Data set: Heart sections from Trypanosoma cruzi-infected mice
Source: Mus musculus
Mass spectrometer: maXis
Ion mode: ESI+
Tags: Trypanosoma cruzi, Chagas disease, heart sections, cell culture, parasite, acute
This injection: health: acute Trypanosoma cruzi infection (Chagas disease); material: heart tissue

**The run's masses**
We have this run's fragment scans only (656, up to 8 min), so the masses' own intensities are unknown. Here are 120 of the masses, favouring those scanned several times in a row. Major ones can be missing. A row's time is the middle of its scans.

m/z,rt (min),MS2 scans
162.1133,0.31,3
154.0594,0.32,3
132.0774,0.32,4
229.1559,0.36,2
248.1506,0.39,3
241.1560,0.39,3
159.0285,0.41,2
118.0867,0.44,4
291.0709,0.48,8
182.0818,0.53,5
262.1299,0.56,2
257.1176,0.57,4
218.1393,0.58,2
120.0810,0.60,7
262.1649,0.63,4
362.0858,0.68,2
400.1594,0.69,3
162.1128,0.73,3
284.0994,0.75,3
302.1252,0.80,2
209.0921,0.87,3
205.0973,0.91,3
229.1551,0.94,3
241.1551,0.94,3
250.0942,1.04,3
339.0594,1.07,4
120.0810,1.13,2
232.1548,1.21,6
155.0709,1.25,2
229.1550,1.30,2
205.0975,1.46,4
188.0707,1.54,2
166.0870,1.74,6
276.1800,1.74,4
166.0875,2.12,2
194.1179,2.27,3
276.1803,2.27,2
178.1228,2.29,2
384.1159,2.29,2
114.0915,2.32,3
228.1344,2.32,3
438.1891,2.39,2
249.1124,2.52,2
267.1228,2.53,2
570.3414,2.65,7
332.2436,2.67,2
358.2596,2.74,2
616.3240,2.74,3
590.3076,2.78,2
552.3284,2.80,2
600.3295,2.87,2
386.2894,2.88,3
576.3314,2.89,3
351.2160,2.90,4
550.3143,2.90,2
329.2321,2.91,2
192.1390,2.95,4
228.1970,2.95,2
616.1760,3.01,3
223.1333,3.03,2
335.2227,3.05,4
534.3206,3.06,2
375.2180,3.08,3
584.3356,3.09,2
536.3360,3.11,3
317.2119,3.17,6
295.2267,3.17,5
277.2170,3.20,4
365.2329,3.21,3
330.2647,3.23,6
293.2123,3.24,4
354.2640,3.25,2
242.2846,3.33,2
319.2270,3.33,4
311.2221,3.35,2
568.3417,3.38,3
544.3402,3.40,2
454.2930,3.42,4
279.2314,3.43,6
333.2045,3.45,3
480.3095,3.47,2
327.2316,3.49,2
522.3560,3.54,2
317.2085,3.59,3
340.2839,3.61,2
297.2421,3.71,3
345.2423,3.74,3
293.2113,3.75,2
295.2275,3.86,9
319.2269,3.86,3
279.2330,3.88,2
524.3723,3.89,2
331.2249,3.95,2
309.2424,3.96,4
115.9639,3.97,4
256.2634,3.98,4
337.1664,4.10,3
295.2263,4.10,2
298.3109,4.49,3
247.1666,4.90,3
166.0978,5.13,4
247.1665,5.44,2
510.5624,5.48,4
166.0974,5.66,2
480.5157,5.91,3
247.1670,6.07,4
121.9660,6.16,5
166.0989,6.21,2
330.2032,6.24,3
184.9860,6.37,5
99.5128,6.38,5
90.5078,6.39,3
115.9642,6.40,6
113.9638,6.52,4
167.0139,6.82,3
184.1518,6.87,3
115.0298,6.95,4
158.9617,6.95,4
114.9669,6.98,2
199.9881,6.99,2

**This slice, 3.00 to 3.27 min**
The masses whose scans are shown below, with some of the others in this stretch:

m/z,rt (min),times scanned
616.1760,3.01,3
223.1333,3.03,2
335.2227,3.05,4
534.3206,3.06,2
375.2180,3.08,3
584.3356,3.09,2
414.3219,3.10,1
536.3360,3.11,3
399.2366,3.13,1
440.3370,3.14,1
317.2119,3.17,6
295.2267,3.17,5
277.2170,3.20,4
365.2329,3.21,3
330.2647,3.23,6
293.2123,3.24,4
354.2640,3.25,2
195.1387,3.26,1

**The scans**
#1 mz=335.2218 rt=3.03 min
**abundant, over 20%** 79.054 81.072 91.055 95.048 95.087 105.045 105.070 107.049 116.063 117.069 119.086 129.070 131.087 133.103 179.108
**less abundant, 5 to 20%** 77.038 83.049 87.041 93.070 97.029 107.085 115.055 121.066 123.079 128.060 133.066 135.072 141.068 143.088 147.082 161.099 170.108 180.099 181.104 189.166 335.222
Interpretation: Ion formula C20H31O4+; adduct and structure open.
Assigned peaks:
  m/z 335.222 precursor
  m/z 189.166 C14H21+
  m/z 179.108 C11H15O2+
  m/z 147.082 C10H11O+
  m/z 133.103 C10H13+
  m/z 133.066 C9H9O+
  m/z 131.087 C10H11+
  m/z 129.070 C10H9+
  m/z 123.079 C8H11O+
  m/z 121.066 C8H9O+
  m/z 119.086 C9H11+
  m/z 117.069 C9H9+
  m/z 115.055 C9H7+
  m/z 107.085 C8H11+
  m/z 107.049 C7H7O+
  m/z 105.070 C8H9+
  m/z 97.029 C5H5O2+
  m/z 95.087 C7H11+
  m/z 95.048 C6H7O+
  m/z 93.070 C7H9+
  m/z 91.055 C7H7+
  m/z 83.049 C5H7O+
  m/z 79.054 C6H7+
  m/z 77.038 C6H5+

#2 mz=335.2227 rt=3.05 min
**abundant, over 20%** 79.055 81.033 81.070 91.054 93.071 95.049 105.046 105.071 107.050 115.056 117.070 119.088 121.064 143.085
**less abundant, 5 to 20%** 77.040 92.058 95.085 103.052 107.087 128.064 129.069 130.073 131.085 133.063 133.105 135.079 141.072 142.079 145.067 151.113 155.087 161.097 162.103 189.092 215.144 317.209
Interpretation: Ion formula C20H31O4+; adduct and structure open.
Assigned peaks:
  m/z 317.209 C20H29O3+ (loss of H2O)
  m/z 215.144 C15H19O+
  m/z 189.092 C12H13O2+
  m/z 161.097 C11H13O+
  m/z 155.087 C12H11+
  m/z 151.113 C10H15O+
  m/z 145.067 C10H9O+
  m/z 143.085 C11H11+
  m/z 131.085 C10H11+
  m/z 129.069 C10H9+
  m/z 121.064 C8H9O+
  m/z 117.070 C9H9+
  m/z 115.056 C9H7+
  m/z 107.087 C8H11+
  m/z 107.050 C7H7O+
  m/z 105.071 C8H9+
  m/z 95.085 C7H11+
  m/z 95.049 C6H7O+
  m/z 93.071 C7H9+
  m/z 91.054 C7H7+
  m/z 81.070 C6H9+
  m/z 81.033 C5H5O+
  m/z 79.055 C6H7+
  m/z 77.040 C6H5+

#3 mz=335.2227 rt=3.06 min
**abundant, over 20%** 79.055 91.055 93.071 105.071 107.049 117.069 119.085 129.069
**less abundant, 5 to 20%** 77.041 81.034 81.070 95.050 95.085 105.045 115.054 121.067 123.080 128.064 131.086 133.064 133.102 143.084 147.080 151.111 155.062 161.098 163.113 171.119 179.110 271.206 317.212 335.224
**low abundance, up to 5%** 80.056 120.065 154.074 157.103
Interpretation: Ion formula C20H31O4+; adduct and structure open.
Assigned peaks:
  m/z 335.224 precursor
  m/z 317.212 C20H29O3+ (loss of H2O)
  m/z 271.206 C19H27O+ (loss of CH2O2 + H2O)
  m/z 171.119 C13H15+
  m/z 163.113 C11H15O+
  m/z 161.098 C11H13O+
  m/z 157.103 C12H13+
  m/z 151.111 C10H15O+
  m/z 147.080 C10H11O+
  m/z 143.084 C11H11+
  m/z 133.102 C10H13+
  m/z 133.064 C9H9O+
  m/z 131.086 C10H11+
  m/z 129.069 C10H9+
  m/z 123.080 C8H11O+
  m/z 119.085 C9H11+
  m/z 117.069 C9H9+
  m/z 115.054 C9H7+
  m/z 107.049 C7H7O+
  m/z 105.071 C8H9+
  m/z 95.085 C7H11+
  m/z 95.050 C6H7O+
  m/z 93.071 C7H9+
  m/z 91.055 C7H7+
  m/z 81.070 C6H9+
  m/z 81.034 C5H5O+
  m/z 79.055 C6H7+

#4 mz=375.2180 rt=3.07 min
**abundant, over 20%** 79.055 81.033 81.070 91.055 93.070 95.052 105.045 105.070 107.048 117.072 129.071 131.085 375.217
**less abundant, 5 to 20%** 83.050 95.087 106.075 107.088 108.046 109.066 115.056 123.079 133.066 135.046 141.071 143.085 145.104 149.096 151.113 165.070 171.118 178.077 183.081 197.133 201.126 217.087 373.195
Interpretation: Ion formula C22H31O5+; adduct and structure open.
Assigned peaks:
  m/z 375.217 precursor
  m/z 217.087 C13H13O3+
  m/z 201.126 C14H17O+
  m/z 197.133 C15H17+
  m/z 183.081 C13H11O+
  m/z 171.118 C13H15+
  m/z 165.070 C13H9+
  m/z 151.113 C10H15O+
  m/z 149.096 C10H13O+
  m/z 143.085 C11H11+
  m/z 141.071 C11H9+
  m/z 135.046 C8H7O2+
  m/z 133.066 C9H9O+
  m/z 131.085 C10H11+
  m/z 129.071 C10H9+
  m/z 123.079 C8H11O+
  m/z 117.072 C9H9+
  m/z 115.056 C9H7+
  m/z 109.066 C7H9O+
  m/z 107.048 C7H7O+
  m/z 105.070 C8H9+
  m/z 95.087 C7H11+
  m/z 93.070 C7H9+
  m/z 91.055 C7H7+
  m/z 83.050 C5H7O+
  m/z 81.070 C6H9+
  m/z 81.033 C5H5O+
  m/z 79.055 C6H7+

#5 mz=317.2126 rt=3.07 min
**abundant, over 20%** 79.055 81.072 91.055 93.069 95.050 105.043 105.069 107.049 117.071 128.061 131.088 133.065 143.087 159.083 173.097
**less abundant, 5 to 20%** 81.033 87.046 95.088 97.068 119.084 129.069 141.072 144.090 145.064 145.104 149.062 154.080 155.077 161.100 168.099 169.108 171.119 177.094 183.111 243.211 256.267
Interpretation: Ion formula C20H29O3+; adduct and structure open.
Assigned peaks:
  m/z 243.211 C18H27+ (loss of C2H2O3)
  m/z 173.097 C12H13O+
  m/z 171.119 C13H15+
  m/z 145.064 C10H9O+
  m/z 143.087 C11H11+
  m/z 133.065 C9H9O+
  m/z 129.069 C10H9+
  m/z 119.084 C9H11+
  m/z 117.071 C9H9+
  m/z 107.049 C7H7O+
  m/z 105.069 C8H9+
  m/z 95.088 C7H11+
  m/z 95.050 C6H7O+
  m/z 93.069 C7H9+
  m/z 91.055 C7H7+
  m/z 87.046 C4H7O2+
  m/z 81.072 C6H9+
  m/z 81.033 C5H5O+
  m/z 79.055 C6H7+

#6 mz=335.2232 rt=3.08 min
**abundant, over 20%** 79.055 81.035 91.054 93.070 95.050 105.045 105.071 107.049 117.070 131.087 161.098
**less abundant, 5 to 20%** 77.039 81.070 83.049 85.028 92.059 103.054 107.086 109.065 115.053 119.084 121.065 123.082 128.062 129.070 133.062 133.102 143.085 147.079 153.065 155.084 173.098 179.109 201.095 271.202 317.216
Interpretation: Ion formula C20H31O4+; adduct and structure open.
Assigned peaks:
  m/z 179.109 C11H15O2+
  m/z 173.098 C12H13O+
  m/z 161.098 C11H13O+
  m/z 155.084 C12H11+
  m/z 143.085 C11H11+
  m/z 133.102 C10H13+
  m/z 131.087 C10H11+
  m/z 129.070 C10H9+
  m/z 123.082 C8H11O+
  m/z 121.065 C8H9O+
  m/z 119.084 C9H11+
  m/z 117.070 C9H9+
  m/z 115.053 C9H7+
  m/z 109.065 C7H9O+
  m/z 107.086 C8H11+
  m/z 107.049 C7H7O+
  m/z 105.071 C8H9+
  m/z 103.054 C8H7+
  m/z 95.050 C6H7O+
  m/z 93.070 C7H9+
  m/z 91.054 C7H7+
  m/z 85.028 C4H5O2+
  m/z 83.049 C5H7O+
  m/z 81.070 C6H9+
  m/z 81.035 C5H5O+
  m/z 79.055 C6H7+
  m/z 77.039 C6H5+

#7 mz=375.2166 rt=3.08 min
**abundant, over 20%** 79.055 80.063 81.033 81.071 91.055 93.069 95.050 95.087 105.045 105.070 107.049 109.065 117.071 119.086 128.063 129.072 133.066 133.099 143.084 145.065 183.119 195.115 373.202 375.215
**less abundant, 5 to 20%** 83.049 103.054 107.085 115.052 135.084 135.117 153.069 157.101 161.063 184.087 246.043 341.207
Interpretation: Likely formula C22H30O5 ([M+H]+, ion C22H31O5+).
Assigned peaks:
  m/z 375.215 precursor
  m/z 183.119 C14H15+
  m/z 157.101 C12H13+
  m/z 153.069 C12H9+
  m/z 145.065 C10H9O+
  m/z 135.117 C10H15+
  m/z 133.066 C9H9O+
  m/z 119.086 C9H11+
  m/z 117.071 C9H9+
  m/z 109.065 C7H9O+
  m/z 107.085 C8H11+
  m/z 107.049 C7H7O+
  m/z 105.070 C8H9+
  m/z 103.054 C8H7+
  m/z 95.087 C7H11+
  m/z 95.050 C6H7O+
  m/z 93.069 C7H9+
  m/z 91.055 C7H7+
  m/z 83.049 C5H7O+
  m/z 81.071 C6H9+
  m/z 81.033 C5H5O+
  m/z 79.055 C6H7+

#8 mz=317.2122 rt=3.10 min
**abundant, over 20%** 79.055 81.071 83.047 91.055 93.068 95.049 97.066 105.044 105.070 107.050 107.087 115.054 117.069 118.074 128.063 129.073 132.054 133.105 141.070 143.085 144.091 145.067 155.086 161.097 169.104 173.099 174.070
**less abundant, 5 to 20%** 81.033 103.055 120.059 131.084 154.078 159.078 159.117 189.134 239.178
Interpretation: Ion formula C20H29O3+; adduct and structure open.
Assigned peaks:
  m/z 239.178 C18H23+ (loss of C2H6O3)
  m/z 161.097 C11H13O+
  m/z 159.117 C12H15+
  m/z 155.086 C12H11+
  m/z 143.085 C11H11+
  m/z 141.070 C11H9+
  m/z 117.069 C9H9+
  m/z 115.054 C9H7+
  m/z 107.087 C8H11+
  m/z 107.050 C7H7O+
  m/z 105.070 C8H9+
  m/z 103.055 C8H7+
  m/z 97.066 C6H9O+
  m/z 95.049 C6H7O+
  m/z 93.068 C7H9+
  m/z 91.055 C7H7+
  m/z 81.071 C6H9+
  m/z 81.033 C5H5O+
  m/z 79.055 C6H7+

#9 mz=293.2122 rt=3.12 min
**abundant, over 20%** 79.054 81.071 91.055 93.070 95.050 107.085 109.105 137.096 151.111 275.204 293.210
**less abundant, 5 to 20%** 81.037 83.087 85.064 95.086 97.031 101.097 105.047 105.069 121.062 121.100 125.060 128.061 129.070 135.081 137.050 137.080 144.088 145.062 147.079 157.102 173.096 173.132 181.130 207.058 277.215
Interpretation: Ion formula C18H29O3+; adduct and structure open.
Assigned peaks:
  m/z 293.210 precursor
  m/z 275.204 C18H27O2+ (loss of H2O)
  m/z 173.132 C13H17+
  m/z 157.102 C12H13+
  m/z 151.111 C10H15O+
  m/z 137.096 C9H13O+
  m/z 135.081 C9H11O+
  m/z 129.070 C10H9+
  m/z 125.060 C7H9O2+
  m/z 121.100 C9H13+
  m/z 107.085 C8H11+
  m/z 105.069 C8H9+
  m/z 101.097 C6H13O+
  m/z 95.086 C7H11+
  m/z 95.050 C6H7O+
  m/z 93.070 C7H9+
  m/z 91.055 C7H7+
  m/z 85.064 C5H9O+
  m/z 83.087 C6H11+
  m/z 81.071 C6H9+
  m/z 79.054 C6H7+

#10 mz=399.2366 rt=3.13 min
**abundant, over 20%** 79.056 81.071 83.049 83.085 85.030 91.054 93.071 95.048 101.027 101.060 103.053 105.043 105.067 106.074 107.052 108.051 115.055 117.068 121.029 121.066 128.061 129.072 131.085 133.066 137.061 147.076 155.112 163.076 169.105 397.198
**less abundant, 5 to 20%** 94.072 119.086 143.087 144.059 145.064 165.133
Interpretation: Tentative composition C21H35O7+. This ion alone may not settle the call.
Assigned peaks:
  m/z 163.076 C10H11O2+
  m/z 145.064 C10H9O+
  m/z 143.087 C11H11+
  m/z 137.061 C8H9O2+
  m/z 133.066 C9H9O+
  m/z 131.085 C10H11+
  m/z 129.072 C10H9+
  m/z 121.066 C8H9O+
  m/z 121.029 C7H5O2+
  m/z 119.086 C9H11+
  m/z 115.055 C9H7+
  m/z 103.053 C8H7+
  m/z 101.060 C5H9O2+
  m/z 95.048 C6H7O+
  m/z 93.071 C7H9+
  m/z 91.054 C7H7+
  m/z 85.030 C4H5O2+
  m/z 83.085 C6H11+
  m/z 83.049 C5H7O+
  m/z 81.071 C6H9+
  m/z 79.056 C6H7+

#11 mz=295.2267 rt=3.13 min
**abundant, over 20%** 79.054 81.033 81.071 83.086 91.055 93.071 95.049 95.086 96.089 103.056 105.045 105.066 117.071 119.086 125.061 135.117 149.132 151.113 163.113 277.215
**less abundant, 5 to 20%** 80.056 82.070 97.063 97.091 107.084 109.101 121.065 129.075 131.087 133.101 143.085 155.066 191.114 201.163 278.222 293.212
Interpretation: Tentative composition C18H31O3+.
Assigned peaks:
  m/z 277.215 C18H29O2+ (loss of H2O)
  m/z 201.163 C15H21+
  m/z 163.113 C11H15O+
  m/z 151.113 C10H15O+
  m/z 149.132 C11H17+
  m/z 143.085 C11H11+
  m/z 135.117 C10H15+
  m/z 133.101 C10H13+
  m/z 131.087 C10H11+
  m/z 125.061 C7H9O2+
  m/z 121.065 C8H9O+
  m/z 119.086 C9H11+
  m/z 117.071 C9H9+
  m/z 109.101 C8H13+
  m/z 107.084 C8H11+
  m/z 103.056 C8H7+
  m/z 97.063 C6H9O+
  m/z 95.086 C7H11+
  m/z 95.049 C6H7O+
  m/z 93.071 C7H9+
  m/z 91.055 C7H7+
  m/z 83.086 C6H11+
  m/z 81.071 C6H9+
  m/z 81.033 C5H5O+
  m/z 79.054 C6H7+

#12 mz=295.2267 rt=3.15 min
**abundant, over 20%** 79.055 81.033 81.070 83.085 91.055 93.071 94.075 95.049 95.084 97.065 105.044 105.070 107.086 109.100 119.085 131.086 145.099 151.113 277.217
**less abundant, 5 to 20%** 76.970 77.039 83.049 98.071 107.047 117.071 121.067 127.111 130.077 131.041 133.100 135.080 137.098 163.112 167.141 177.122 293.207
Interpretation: Tentative composition C18H31O3+.
Assigned peaks:
  m/z 277.217 C18H29O2+ (loss of H2O)
  m/z 163.112 C11H15O+
  m/z 151.113 C10H15O+
  m/z 137.098 C9H13O+
  m/z 135.080 C9H11O+
  m/z 133.100 C10H13+
  m/z 131.086 C10H11+
  m/z 127.111 C8H15O+
  m/z 121.067 C8H9O+
  m/z 119.085 C9H11+
  m/z 117.071 C9H9+
  m/z 109.100 C8H13+
  m/z 107.086 C8H11+
  m/z 105.070 C8H9+
  m/z 97.065 C6H9O+
  m/z 95.084 C7H11+
  m/z 95.049 C6H7O+
  m/z 93.071 C7H9+
  m/z 91.055 C7H7+
  m/z 83.085 C6H11+
  m/z 83.049 C5H7O+
  m/z 81.070 C6H9+
  m/z 81.033 C5H5O+
  m/z 79.055 C6H7+
  m/z 77.039 C6H5+

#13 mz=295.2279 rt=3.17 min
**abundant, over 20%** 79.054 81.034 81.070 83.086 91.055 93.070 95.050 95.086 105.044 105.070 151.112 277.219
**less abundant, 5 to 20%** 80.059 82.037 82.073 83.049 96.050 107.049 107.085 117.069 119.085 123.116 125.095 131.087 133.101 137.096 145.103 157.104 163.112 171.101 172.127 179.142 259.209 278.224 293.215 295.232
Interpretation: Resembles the [M+H]+ spectrum of 8-[3-oxo-2-[(E)-pent-2-enyl]cyclopenten-1-yl]octanoic acid (CCC=CCC1=C(CCCCCCCC(=O)O)CCC1=O, m/z 293.2111); the precursor differs by +H2. Formula C18H30O3, [M+H]+. Treat the relationship as a lead only.
Assigned peaks:
  m/z 277.219 C18H29O2+ (loss of H2O)
  m/z 179.142 C12H19O+
  m/z 163.112 C11H15O+
  m/z 151.112 C10H15O+
  m/z 137.096 C9H13O+
  m/z 133.101 C10H13+
  m/z 131.087 C10H11+
  m/z 125.095 C8H13O+
  m/z 123.116 C9H15+
  m/z 119.085 C9H11+
  m/z 117.069 C9H9+
  m/z 107.085 C8H11+
  m/z 107.049 C7H7O+
  m/z 105.070 C8H9+
  m/z 95.086 C7H11+
  m/z 95.050 C6H7O+
  m/z 93.070 C7H9+
  m/z 91.055 C7H7+
  m/z 83.086 C6H11+
  m/z 81.070 C6H9+
  m/z 79.054 C6H7+

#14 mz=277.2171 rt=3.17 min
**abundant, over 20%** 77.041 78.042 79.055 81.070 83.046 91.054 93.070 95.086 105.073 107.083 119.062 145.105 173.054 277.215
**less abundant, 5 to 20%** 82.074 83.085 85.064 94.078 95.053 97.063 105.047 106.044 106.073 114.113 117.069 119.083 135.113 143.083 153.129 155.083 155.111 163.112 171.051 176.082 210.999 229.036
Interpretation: Elutes with scan 13, and together they fit one molecule, C18H30O3, as [M+H]+ there and [M+H-H2O]+ here. So this ion is probably C18H29O2+.
Assigned peaks:
  m/z 277.215 precursor
  m/z 163.112 C11H15O+
  m/z 153.129 C10H17O+
  m/z 117.069 C9H9+
  m/z 97.063 C6H9O+
  m/z 95.086 C7H11+
  m/z 93.070 C7H9+
  m/z 91.054 C7H7+
  m/z 85.064 C5H9O+
  m/z 83.085 C6H11+
  m/z 81.070 C6H9+
  m/z 79.055 C6H7+
Possible structures for C18H28O2 [M+H]+ (probability):
  19-Nor-5-androstenediol, CC12CCC3C4CCC(O)CC4=CCC3C1CCC2O, p=0.21
  Bolandiol, CC12CCC3C4CCC(O)C=C4CCC3C1CCC2O, p=0.08
  17beta-hydroxy-5beta-estran-3-one, CC12CCC3C4CCC(=O)CC4CCC3C1CCC2O, p=0.03
  not listed, p=0.68

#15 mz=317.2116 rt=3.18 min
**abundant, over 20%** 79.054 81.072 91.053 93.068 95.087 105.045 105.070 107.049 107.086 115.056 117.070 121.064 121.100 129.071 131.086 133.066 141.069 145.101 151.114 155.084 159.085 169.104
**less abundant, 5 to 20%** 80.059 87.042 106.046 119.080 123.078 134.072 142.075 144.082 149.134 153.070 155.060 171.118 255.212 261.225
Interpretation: Ion formula C20H29O3+; adduct and structure open.
Assigned peaks:
  m/z 261.225 C18H29O+ (loss of C2O2)
  m/z 255.212 C19H27+ (loss of CH2O3)
  m/z 171.118 C13H15+
  m/z 155.084 C12H11+
  m/z 153.070 C12H9+
  m/z 151.114 C10H15O+
  m/z 149.134 C11H17+
  m/z 145.101 C11H13+
  m/z 141.069 C11H9+
  m/z 133.066 C9H9O+
  m/z 131.086 C10H11+
  m/z 129.071 C10H9+
  m/z 121.100 C9H13+
  m/z 121.064 C8H9O+
  m/z 117.070 C9H9+
  m/z 115.056 C9H7+
  m/z 107.086 C8H11+
  m/z 107.049 C7H7O+
  m/z 105.070 C8H9+
  m/z 95.087 C7H11+
  m/z 91.053 C7H7+
  m/z 81.072 C6H9+
  m/z 79.054 C6H7+
Possible structures for C20H28O3 [M+H]+ (probability):
  12-deoxy-J2-IsoP, CCCCCC=CCC=CC=C1C(=O)C=CC1CCCC(=O)O, p=0.06
  15-deoxy-PGJ2, CCCCCC=CC=C1C(=O)C=CC1CC=CCCCC(=O)O, p=0.05
  CCCCCC=CCC1C=CC(=O)C1=CC=CCCCC(=O)O, p=0.03
  not listed, p=0.86

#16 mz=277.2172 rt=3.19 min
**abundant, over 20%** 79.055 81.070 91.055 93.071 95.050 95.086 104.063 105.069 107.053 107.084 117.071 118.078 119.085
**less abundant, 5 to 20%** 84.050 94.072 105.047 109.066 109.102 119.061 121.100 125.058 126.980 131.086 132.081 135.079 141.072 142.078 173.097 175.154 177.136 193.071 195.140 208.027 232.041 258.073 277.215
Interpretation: Comes out with scan 13, and together they fit one molecule, C18H30O3, as [M+H]+ there and [M+H-H2O]+ here. The ion is then C18H29O2+.
Assigned peaks:
  m/z 277.215 precursor
  m/z 195.140 C12H19O2+ (loss of C6H10)
  m/z 141.072 C11H9+
  m/z 131.086 C10H11+
  m/z 121.100 C9H13+
  m/z 119.085 C9H11+
  m/z 117.071 C9H9+
  m/z 109.102 C8H13+
  m/z 109.066 C7H9O+
  m/z 105.069 C8H9+
  m/z 95.086 C7H11+
  m/z 95.050 C6H7O+
  m/z 93.071 C7H9+
  m/z 91.055 C7H7+
  m/z 81.070 C6H9+
  m/z 79.055 C6H7+

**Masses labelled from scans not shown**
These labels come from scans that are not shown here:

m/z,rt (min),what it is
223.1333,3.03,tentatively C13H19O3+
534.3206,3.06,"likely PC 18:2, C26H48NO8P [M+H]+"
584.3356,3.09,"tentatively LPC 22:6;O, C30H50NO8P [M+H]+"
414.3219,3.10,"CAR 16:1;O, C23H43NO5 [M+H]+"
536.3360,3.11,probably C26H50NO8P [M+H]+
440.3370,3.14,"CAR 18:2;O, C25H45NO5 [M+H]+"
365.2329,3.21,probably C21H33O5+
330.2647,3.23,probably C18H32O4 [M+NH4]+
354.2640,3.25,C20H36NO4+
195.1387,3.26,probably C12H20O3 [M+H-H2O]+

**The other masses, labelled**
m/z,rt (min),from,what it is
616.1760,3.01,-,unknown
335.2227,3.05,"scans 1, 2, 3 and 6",C20H31O4+
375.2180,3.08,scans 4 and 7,probably C22H30O5 [M+H]+
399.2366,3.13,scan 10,tentatively C21H35O7+
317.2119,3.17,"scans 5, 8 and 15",C20H29O3+
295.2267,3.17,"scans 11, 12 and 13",probably C18H30O3 [M+H]+
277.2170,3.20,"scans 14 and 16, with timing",probably [M+H-H2O]+ of the molecule that gives 295.2267 (C18H30O3)
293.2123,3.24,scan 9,C18H29O3+

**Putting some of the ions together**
- At 3.17 min, 2 masses probably come from one molecule, C18H30O3: 295.2267 [M+H]+ and 277.2170 [M+H-H2O]+.